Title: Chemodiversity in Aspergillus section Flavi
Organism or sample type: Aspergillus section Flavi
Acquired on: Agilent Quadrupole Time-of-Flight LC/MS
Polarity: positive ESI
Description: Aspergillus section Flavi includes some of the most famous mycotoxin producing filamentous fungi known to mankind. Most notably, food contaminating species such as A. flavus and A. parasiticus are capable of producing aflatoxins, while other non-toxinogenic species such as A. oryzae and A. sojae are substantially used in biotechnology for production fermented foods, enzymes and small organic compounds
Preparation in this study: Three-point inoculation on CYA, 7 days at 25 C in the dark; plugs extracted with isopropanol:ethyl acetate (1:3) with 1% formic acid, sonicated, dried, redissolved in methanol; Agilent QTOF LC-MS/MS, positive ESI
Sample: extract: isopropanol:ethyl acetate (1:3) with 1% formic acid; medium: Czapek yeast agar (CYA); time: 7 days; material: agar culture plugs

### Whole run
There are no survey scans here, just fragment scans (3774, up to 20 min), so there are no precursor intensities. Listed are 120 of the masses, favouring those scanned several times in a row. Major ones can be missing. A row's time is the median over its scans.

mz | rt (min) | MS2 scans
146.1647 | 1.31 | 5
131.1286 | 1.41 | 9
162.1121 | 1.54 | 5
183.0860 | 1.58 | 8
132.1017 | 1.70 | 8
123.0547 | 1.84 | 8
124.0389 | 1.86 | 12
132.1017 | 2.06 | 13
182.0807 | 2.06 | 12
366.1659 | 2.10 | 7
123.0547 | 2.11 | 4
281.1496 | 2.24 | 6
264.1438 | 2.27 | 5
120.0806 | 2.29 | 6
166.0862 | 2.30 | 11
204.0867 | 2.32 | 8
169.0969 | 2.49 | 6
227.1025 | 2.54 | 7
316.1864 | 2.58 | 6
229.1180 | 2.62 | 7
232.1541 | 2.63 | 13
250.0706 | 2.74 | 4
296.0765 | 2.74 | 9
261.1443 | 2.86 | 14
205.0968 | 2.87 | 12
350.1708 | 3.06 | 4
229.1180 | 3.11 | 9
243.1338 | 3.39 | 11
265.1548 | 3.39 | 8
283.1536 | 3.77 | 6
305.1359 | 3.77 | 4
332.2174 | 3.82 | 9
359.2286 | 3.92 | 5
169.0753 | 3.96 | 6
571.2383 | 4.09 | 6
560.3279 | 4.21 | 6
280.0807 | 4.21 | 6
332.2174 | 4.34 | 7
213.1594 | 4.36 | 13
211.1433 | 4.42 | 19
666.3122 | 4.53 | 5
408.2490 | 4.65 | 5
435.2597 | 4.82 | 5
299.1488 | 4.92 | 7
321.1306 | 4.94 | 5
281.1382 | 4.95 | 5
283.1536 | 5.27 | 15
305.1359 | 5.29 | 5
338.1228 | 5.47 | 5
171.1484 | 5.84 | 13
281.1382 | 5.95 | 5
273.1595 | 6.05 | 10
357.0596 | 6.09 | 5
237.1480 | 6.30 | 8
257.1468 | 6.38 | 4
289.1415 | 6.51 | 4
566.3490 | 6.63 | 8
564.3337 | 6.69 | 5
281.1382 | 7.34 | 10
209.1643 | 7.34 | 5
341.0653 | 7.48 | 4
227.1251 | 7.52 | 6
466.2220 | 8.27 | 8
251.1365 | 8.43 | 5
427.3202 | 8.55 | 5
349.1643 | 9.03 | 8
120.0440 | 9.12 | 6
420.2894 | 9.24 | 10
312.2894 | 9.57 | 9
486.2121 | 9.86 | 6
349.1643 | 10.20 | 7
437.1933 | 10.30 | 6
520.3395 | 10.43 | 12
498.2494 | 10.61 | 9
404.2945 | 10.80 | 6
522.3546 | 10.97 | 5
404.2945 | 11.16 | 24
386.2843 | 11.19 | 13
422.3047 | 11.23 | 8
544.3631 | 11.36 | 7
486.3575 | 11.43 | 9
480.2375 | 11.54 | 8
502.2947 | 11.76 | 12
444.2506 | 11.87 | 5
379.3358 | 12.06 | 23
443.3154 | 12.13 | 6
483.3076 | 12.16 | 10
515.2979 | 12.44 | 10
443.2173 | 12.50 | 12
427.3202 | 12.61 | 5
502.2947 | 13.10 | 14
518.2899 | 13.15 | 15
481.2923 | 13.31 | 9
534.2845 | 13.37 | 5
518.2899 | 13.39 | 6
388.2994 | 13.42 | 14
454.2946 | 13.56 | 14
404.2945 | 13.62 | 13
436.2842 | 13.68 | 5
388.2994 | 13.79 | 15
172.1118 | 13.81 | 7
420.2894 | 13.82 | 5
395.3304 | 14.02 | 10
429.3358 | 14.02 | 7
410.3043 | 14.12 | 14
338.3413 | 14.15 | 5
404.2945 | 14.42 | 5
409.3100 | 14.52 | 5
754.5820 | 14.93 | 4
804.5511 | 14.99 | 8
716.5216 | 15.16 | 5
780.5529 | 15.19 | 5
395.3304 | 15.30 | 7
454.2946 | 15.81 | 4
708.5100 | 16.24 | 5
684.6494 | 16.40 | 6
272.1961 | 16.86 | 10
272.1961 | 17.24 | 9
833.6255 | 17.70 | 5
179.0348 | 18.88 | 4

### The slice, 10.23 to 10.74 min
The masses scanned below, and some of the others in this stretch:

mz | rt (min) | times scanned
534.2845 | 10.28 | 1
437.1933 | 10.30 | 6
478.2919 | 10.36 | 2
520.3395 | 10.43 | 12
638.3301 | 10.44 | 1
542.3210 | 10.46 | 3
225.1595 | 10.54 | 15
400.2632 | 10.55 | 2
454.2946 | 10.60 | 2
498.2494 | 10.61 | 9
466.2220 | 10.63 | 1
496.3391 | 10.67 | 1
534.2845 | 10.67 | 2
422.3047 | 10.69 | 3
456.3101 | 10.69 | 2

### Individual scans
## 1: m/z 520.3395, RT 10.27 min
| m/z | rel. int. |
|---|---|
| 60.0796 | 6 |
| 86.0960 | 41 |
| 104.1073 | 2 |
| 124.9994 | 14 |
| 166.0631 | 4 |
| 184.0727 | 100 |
[M+H]+ of LPC 18:2, C26H50NO7P (rule-based lipid annotation).
Peaks: 86.0960 = C5H12N+; 124.9994 = C2H6O4P+; 184.0727 = C5H15NO4P+

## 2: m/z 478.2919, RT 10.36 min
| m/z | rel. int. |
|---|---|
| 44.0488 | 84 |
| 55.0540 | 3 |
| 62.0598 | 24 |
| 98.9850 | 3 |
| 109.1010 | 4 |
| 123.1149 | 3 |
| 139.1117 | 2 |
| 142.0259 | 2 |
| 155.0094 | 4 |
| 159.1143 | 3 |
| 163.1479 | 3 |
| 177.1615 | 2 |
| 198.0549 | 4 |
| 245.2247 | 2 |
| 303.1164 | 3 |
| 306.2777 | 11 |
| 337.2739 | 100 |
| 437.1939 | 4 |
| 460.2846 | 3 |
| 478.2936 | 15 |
Lipid: LPE 18:2 (C23H44NO7P, [M+H]+). The chain is known only by its carbons and double bonds.
Peaks: 44.0488 = C2H6N+; 62.0598 = C2H8NO+; 198.0549 = C12H8NO2+; 306.2777 = C20H36NO+; 337.2739 = C21H37O3+; 478.2936 = precursor

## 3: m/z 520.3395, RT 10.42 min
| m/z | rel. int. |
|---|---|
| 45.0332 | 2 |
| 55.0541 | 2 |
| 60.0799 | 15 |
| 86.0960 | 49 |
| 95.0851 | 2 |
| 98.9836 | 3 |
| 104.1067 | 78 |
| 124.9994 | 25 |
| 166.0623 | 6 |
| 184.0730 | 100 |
Fragments are those of a lysophosphatidylcholine. Mass fits LPC 18:2, C26H50NO7P, as [M+H]+.
Peaks: 60.0799 = C3H10N+; 86.0960 = C5H12N+; 104.1067 = C5H14NO+; 124.9994 = C2H6O4P+; 166.0623 = C5H13NO3P+; 184.0730 = C5H15NO4P+

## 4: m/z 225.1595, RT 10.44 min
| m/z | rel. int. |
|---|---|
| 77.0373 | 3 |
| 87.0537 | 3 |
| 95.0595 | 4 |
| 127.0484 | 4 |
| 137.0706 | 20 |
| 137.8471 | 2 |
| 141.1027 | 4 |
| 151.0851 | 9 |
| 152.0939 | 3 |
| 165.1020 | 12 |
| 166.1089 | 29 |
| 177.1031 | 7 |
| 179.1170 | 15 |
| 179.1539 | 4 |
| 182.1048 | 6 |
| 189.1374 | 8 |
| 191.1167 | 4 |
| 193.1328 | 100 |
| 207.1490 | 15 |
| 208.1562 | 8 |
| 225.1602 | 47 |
Ion formula C12H21N2O2+; adduct and structure open. (p = 1.00). Class: Diazines.
Peaks: 95.0595 = C5H7N2+; 137.0706 = C7H9N2O+; 141.1027 = C7H13N2O+; 165.1020 = C9H13N2O+; 166.1089 = C9H14N2O+•; 179.1170 = C10H15N2O+; 179.1539 = C11H19N2+; 189.1374 = C12H17N2+; 193.1328 = C11H17N2O+; 207.1490 = C12H19N2O+; 225.1602 = precursor

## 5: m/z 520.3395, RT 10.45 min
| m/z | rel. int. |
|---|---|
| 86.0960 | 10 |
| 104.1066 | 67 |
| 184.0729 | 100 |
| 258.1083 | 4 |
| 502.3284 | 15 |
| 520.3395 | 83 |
lysophosphatidylcholine; LPC 18:2; C26H50NO7P; [M+H]+.
Peaks: 86.0960 = C5H12N+; 104.1066 = C5H14NO+; 184.0729 = C5H15NO4P+; 258.1083 = C8H21NO6P+; 502.3284 = C26H49NO6P+; 520.3395 = precursor

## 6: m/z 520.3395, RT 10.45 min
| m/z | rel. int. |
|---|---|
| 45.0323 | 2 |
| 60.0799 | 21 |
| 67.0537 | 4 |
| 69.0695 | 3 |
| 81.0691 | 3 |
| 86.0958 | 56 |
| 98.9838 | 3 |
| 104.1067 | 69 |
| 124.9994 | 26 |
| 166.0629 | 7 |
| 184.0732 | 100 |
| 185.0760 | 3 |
lysophosphatidylcholine; LPC 18:2; C26H50NO7P; [M+H]+. The chain is known only by its carbons and double bonds.
Peaks: 60.0799 = C3H10N+; 67.0537 = C5H7+; 86.0958 = C5H12N+; 104.1067 = C5H14NO+; 124.9994 = C2H6O4P+; 166.0629 = C5H13NO3P+; 184.0732 = C5H15NO4P+

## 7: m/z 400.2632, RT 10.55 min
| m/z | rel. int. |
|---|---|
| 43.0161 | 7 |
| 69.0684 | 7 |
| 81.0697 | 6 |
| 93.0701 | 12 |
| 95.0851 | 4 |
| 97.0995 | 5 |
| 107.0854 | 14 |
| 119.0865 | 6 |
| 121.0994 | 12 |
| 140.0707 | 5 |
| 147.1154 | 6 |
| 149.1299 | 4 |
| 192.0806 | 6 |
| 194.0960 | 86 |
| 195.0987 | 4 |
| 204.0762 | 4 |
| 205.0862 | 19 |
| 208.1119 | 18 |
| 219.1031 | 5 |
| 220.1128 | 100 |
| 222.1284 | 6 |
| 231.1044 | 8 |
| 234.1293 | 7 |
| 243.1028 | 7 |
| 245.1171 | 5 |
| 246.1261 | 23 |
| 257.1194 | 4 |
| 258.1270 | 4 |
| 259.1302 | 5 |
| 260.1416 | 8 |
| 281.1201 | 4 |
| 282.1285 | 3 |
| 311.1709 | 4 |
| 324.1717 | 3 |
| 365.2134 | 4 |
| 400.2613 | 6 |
Ion C28H34NO+, likely [M+H]+ of C28H33NO; structure open. (p = 0.76).
Peaks: 81.0697 = C6H9+; 93.0701 = C7H9+; 95.0851 = C7H11+; 107.0854 = C8H11+; 192.0806 = C14H10N+; 194.0960 = C14H12N+; 208.1119 = C15H14N+; 220.1128 = C16H14N+; 222.1284 = C16H16N+; 246.1261 = C18H16N+; 258.1270 = C19H16N+; 260.1416 = C19H18N+; 400.2613 = precursor

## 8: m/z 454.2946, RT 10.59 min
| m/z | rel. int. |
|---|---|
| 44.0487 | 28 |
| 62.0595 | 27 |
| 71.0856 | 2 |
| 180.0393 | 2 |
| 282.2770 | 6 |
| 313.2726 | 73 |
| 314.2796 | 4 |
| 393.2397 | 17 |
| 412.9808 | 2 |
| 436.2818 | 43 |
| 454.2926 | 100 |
A weak lead: LPE 16:0, C21H44NO7P, [M+H]+. (p = 0.63).
Peaks: 44.0487 = C2H6N+; 62.0595 = C2H8NO+; 282.2770 = C18H36NO+; 313.2726 = C19H37O3+; 393.2397 = C19H38O6P+; 436.2818 = C21H43NO6P+; 454.2926 = precursor

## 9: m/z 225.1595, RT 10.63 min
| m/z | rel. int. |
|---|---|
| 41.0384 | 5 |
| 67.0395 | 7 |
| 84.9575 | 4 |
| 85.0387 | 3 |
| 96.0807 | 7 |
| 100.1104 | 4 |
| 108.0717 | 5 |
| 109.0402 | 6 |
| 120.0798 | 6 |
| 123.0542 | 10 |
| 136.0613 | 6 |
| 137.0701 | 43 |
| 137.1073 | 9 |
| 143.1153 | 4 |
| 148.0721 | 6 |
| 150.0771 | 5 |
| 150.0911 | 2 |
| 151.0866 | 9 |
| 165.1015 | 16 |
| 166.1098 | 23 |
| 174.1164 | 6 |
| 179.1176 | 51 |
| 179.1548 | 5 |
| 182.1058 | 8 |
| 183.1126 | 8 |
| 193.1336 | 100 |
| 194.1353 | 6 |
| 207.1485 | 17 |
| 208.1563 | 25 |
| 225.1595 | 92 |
Ion formula C12H21N2O2+; adduct and structure open. (p = 1.00). Class: Diazines.
Peaks: 41.0384 = C3H5+; 96.0807 = C6H10N+; 109.0402 = C5H5N2O+; 120.0798 = C8H10N+; 123.0542 = C6H7N2O+; 137.0701 = C7H9N2O+; 137.1073 = C8H13N2+; 151.0866 = C8H11N2O+; 165.1015 = C9H13N2O+; 166.1098 = C9H14N2O+•; 179.1176 = C10H15N2O+; 179.1548 = C11H19N2+; 183.1126 = C9H15N2O2+; 193.1336 = C11H17N2O+; 207.1485 = C12H19N2O+; 208.1563 = C12H20N2O+•; 225.1595 = precursor

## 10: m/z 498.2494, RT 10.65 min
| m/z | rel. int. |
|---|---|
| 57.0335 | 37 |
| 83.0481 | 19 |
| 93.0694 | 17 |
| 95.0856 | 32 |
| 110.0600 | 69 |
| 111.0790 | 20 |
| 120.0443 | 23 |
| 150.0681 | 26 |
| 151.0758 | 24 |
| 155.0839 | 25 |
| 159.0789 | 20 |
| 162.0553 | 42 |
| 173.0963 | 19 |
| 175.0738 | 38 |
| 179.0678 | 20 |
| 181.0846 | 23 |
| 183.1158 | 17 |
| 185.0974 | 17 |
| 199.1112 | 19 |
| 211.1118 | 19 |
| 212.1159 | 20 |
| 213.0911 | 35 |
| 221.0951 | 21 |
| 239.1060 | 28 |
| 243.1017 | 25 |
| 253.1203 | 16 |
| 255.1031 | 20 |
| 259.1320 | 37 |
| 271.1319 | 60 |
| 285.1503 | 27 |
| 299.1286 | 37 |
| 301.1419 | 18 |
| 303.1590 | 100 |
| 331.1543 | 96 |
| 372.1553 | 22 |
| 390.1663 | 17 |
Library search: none. Candidate ion formulas, none certain: C28H36NO7+, score 0.38. By mass alone: 151.0758 C9H11O2+, 110.0600 C6H8NO+, 95.0856 C7H11+, 93.0694 C7H9+, 57.0335 C3H5O+.

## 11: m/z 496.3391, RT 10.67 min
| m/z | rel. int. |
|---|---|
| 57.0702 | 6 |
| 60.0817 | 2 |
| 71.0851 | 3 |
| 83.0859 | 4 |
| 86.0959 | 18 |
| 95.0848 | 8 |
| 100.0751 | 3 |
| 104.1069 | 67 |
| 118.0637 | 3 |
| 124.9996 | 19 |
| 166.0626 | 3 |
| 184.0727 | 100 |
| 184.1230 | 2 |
lysophosphatidylcholine; LPC 16:0; C24H50NO7P; [M+H]+.
Peaks: 57.0702 = C4H9+; 86.0959 = C5H12N+; 95.0848 = C7H11+; 104.1069 = C5H14NO+; 124.9996 = C2H6O4P+; 184.0727 = C5H15NO4P+

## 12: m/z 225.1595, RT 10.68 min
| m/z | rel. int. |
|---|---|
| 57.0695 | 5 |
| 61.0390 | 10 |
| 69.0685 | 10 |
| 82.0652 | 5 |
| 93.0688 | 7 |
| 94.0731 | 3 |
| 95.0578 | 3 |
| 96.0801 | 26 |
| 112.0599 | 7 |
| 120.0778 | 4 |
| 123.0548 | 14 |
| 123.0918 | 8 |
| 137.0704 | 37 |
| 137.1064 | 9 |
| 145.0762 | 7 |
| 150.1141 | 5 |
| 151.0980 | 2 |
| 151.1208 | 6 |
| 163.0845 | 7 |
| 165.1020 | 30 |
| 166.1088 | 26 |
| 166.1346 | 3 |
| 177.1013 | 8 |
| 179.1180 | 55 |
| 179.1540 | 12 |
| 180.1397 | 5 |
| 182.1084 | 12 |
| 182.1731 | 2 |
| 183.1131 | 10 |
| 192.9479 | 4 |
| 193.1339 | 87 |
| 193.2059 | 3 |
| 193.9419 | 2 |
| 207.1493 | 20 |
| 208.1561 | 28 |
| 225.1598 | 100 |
Ion formula C12H21N2O2+; adduct and structure open. (p = 1.00). Class: Diazines.
Peaks: 57.0695 = C4H9+; 82.0652 = C5H8N+; 93.0688 = C7H9+; 96.0801 = C6H10N+; 123.0548 = C6H7N2O+; 123.0918 = C7H11N2+; 137.0704 = C7H9N2O+; 137.1064 = C8H13N2+; 145.0762 = C9H9N2+; 165.1020 = C9H13N2O+; 166.1088 = C9H14N2O+•; 177.1013 = C10H13N2O+; 179.1180 = C10H15N2O+; 179.1540 = C11H19N2+; 183.1131 = C9H15N2O2+; 193.1339 = C11H17N2O+; 207.1493 = C12H19N2O+; 208.1561 = C12H20N2O+•; 225.1598 = precursor

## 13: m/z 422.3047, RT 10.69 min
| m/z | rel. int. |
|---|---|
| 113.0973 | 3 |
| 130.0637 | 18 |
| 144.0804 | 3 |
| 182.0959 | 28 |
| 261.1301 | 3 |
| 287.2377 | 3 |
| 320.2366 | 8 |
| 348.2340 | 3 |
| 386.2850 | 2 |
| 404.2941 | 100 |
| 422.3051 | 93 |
Ion formula C28H40NO2+; adduct and structure open. (p = 0.98).
Structure candidates for C28H39NO2 [M+H]+, most likely first: CC1(C)OC1CCC1(C)C(O)CCC2(C)C1CCC1Cc3c([nH]c4ccccc34)C12C: 0.16; Asporyzin C, CC(C)(O)C=CCC1(C)C(O)CCC2(C)C1CCC1Cc3c([nH]c4ccccc34)C12C: 0.10; something else: 0.74
Peaks: 182.0959 = C13H12N+; 320.2366 = C23H30N+; 404.2941 = C28H38NO+; 422.3051 = precursor

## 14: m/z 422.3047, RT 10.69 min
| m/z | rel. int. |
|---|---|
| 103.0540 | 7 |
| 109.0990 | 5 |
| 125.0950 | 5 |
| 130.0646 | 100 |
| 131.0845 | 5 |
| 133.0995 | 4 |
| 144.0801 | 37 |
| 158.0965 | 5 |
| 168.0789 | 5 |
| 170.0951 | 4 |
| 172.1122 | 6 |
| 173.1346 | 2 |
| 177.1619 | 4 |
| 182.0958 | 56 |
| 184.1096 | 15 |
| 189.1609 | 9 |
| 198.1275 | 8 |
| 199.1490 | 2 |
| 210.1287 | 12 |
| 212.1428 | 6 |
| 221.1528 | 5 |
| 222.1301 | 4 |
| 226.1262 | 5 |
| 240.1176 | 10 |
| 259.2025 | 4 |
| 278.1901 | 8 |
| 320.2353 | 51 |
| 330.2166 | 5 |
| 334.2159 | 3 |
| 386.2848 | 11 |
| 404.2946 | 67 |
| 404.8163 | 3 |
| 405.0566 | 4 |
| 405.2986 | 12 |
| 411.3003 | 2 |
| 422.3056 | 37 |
Ion formula C28H40NO2+; adduct and structure open. (p = 0.98).
Peaks: 103.0540 = C8H7+; 125.0950 = C8H13O+; 130.0646 = C9H8N+; 131.0845 = C10H11+; 144.0801 = C10H10N+; 158.0965 = C11H12N+; 170.0951 = C12H12N+; 172.1122 = C12H14N+; 182.0958 = C13H12N+; 198.1275 = C14H16N+; 212.1428 = C15H18N+; 221.1528 = C14H21O2+; 278.1901 = C20H24N+; 320.2353 = C23H30N+; 386.2848 = C28H36N+; 404.2946 = C28H38NO+; 422.3056 = precursor

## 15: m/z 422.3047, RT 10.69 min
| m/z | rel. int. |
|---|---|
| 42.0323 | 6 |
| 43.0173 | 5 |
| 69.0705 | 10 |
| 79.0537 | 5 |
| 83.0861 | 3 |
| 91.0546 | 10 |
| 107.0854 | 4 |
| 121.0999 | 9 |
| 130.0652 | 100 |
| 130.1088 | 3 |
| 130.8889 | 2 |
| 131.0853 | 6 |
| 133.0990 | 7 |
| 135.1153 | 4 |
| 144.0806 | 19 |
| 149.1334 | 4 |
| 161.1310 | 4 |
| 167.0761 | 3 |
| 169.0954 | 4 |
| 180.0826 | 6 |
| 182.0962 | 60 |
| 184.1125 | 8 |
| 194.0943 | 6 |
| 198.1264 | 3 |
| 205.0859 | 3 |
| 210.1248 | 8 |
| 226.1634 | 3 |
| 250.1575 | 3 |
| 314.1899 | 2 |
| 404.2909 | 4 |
Ion formula C28H40NO2+; adduct and structure open. (p = 0.97).
Structure candidates, most likely first: Paspaline, CC(C)(O)C1CCC2(C)C(CCC3(C)C2CCC2Cc4c([nH]c5ccccc45)C23C)O1 as [M+H]+: 0.32; Asporyzin C, CC(C)(O)C=CCC1(C)C(O)CCC2(C)C1CCC1Cc3c([nH]c4ccccc34)C12C as [M+H]+: 0.11; Penijanthine C, CC(C)(O)C(O)CCC1(C)C(O)CCC2(C)C1CCC1Cc3c([nH]c4ccccc34)C12C as [M+H-H2O]+: 0.04; something else: 0.53
Peaks: 43.0173 = C2H3O+; 69.0705 = C5H9+; 79.0537 = C6H7+; 91.0546 = C7H7+; 130.0652 = C9H8N+; 131.0853 = C10H11+; 144.0806 = C10H10N+; 182.0962 = C13H12N+; 184.1125 = C13H14N+

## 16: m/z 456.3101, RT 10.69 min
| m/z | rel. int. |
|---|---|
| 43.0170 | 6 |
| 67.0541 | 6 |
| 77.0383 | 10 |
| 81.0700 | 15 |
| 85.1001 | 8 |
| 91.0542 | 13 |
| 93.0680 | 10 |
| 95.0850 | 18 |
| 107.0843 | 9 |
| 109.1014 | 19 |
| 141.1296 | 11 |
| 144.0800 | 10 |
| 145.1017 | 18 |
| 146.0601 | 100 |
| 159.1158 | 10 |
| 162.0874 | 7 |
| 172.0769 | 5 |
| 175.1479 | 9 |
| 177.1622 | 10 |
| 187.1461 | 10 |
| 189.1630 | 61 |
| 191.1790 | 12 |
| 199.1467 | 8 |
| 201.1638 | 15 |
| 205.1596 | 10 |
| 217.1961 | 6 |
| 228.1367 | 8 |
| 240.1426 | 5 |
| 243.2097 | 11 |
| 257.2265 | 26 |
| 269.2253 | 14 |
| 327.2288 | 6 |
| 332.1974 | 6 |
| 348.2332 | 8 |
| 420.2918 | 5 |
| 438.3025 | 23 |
Best ion formula, uncertain: C28H42NO4+. (p = 0.86).
Peaks: 43.0170 = C2H3O+; 67.0541 = C5H7+; 77.0383 = C6H5+; 81.0700 = C6H9+; 85.1001 = C6H13+; 91.0542 = C7H7+; 95.0850 = C7H11+; 107.0843 = C8H11+; 109.1014 = C8H13+; 144.0800 = C10H10N+; 145.1017 = C11H13+; 146.0601 = C9H8NO+; 159.1158 = C12H15+; 175.1479 = C13H19+; 189.1630 = C14H21+; 191.1790 = C14H23+; 199.1467 = C15H19+; 201.1638 = C15H21+; 228.1367 = C15H18NO+; 243.2097 = C18H27+; 257.2265 = C19H29+; 269.2253 = C20H29+

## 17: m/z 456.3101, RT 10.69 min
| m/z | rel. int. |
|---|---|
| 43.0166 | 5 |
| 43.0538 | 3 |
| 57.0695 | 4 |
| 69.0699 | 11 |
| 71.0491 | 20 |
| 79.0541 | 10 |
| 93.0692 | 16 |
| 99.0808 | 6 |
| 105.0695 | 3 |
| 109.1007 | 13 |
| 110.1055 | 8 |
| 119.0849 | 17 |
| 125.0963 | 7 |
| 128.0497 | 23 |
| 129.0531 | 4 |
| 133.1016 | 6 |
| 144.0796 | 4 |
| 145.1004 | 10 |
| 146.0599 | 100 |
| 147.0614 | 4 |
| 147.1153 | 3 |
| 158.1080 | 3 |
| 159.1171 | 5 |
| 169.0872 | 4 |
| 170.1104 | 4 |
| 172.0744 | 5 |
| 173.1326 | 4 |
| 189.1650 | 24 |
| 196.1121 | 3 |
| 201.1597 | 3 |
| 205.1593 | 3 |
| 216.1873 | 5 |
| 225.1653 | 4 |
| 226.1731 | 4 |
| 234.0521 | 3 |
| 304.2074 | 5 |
Best ion formula, uncertain: C28H42NO4+. (p = 0.83).
Peaks: 69.0699 = C5H9+; 71.0491 = C4H7O+; 79.0541 = C6H7+; 93.0692 = C7H9+; 99.0808 = C6H11O+; 109.1007 = C8H13+; 119.0849 = C9H11+; 125.0963 = C8H13O+; 128.0497 = C9H6N+; 133.1016 = C10H13+; 145.1004 = C11H13+; 146.0599 = C9H8NO+; 159.1171 = C12H15+; 172.0744 = C11H10NO+; 173.1326 = C13H17+

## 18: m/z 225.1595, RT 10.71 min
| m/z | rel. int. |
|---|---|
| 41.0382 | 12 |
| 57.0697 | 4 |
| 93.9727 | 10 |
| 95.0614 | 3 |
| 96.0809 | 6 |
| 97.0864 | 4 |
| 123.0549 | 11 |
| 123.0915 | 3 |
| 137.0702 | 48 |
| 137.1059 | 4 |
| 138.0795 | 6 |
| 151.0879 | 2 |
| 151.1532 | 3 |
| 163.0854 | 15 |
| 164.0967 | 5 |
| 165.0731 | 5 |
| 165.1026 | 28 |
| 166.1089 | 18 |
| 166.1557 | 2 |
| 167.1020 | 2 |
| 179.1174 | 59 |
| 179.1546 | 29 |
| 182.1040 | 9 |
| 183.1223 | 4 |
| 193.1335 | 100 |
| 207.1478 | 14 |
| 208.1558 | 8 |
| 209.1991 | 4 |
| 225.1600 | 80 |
Ion formula C12H21N2O2+; adduct and structure open. (p = 1.00). Class: Diazines.
Peaks: 41.0382 = C3H5+; 57.0697 = C4H9+; 96.0809 = C6H10N+; 123.0549 = C6H7N2O+; 137.0702 = C7H9N2O+; 163.0854 = C9H11N2O+; 165.1026 = C9H13N2O+; 166.1089 = C9H14N2O+•; 179.1174 = C10H15N2O+; 179.1546 = C11H19N2+; 193.1335 = C11H17N2O+; 207.1478 = C12H19N2O+; 225.1600 = precursor

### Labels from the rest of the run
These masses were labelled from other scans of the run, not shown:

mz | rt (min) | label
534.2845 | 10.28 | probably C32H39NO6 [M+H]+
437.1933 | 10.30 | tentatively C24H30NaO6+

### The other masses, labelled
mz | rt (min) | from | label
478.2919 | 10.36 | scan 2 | LPE 18:2, C23H44NO7P [M+H]+
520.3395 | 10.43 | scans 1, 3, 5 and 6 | LPC 18:2, C26H50NO7P [M+H]+
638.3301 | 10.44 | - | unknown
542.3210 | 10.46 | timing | probably [M+Na]+ of the molecule that gives 520.3395 (LPC 18:2)
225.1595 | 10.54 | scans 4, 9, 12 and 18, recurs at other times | C12H21N2O2+ (perhaps background, or a peak's tail)
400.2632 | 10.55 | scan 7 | probably C28H33NO [M+H]+
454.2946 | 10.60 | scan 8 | tentatively LPE 16:0, C21H44NO7P [M+H]+
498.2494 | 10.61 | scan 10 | unknown
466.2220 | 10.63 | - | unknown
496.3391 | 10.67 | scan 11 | LPC 16:0, C24H50NO7P [M+H]+
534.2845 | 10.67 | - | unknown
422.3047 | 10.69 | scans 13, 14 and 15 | C28H40NO2+
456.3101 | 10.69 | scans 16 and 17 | tentatively C28H42NO4+

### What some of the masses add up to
- At 10.43 min, 2 masses probably come from one molecule, LPC 18:2 (C26H50NO7P): 520.3395 [M+H]+ and 542.3210 [M+Na]+.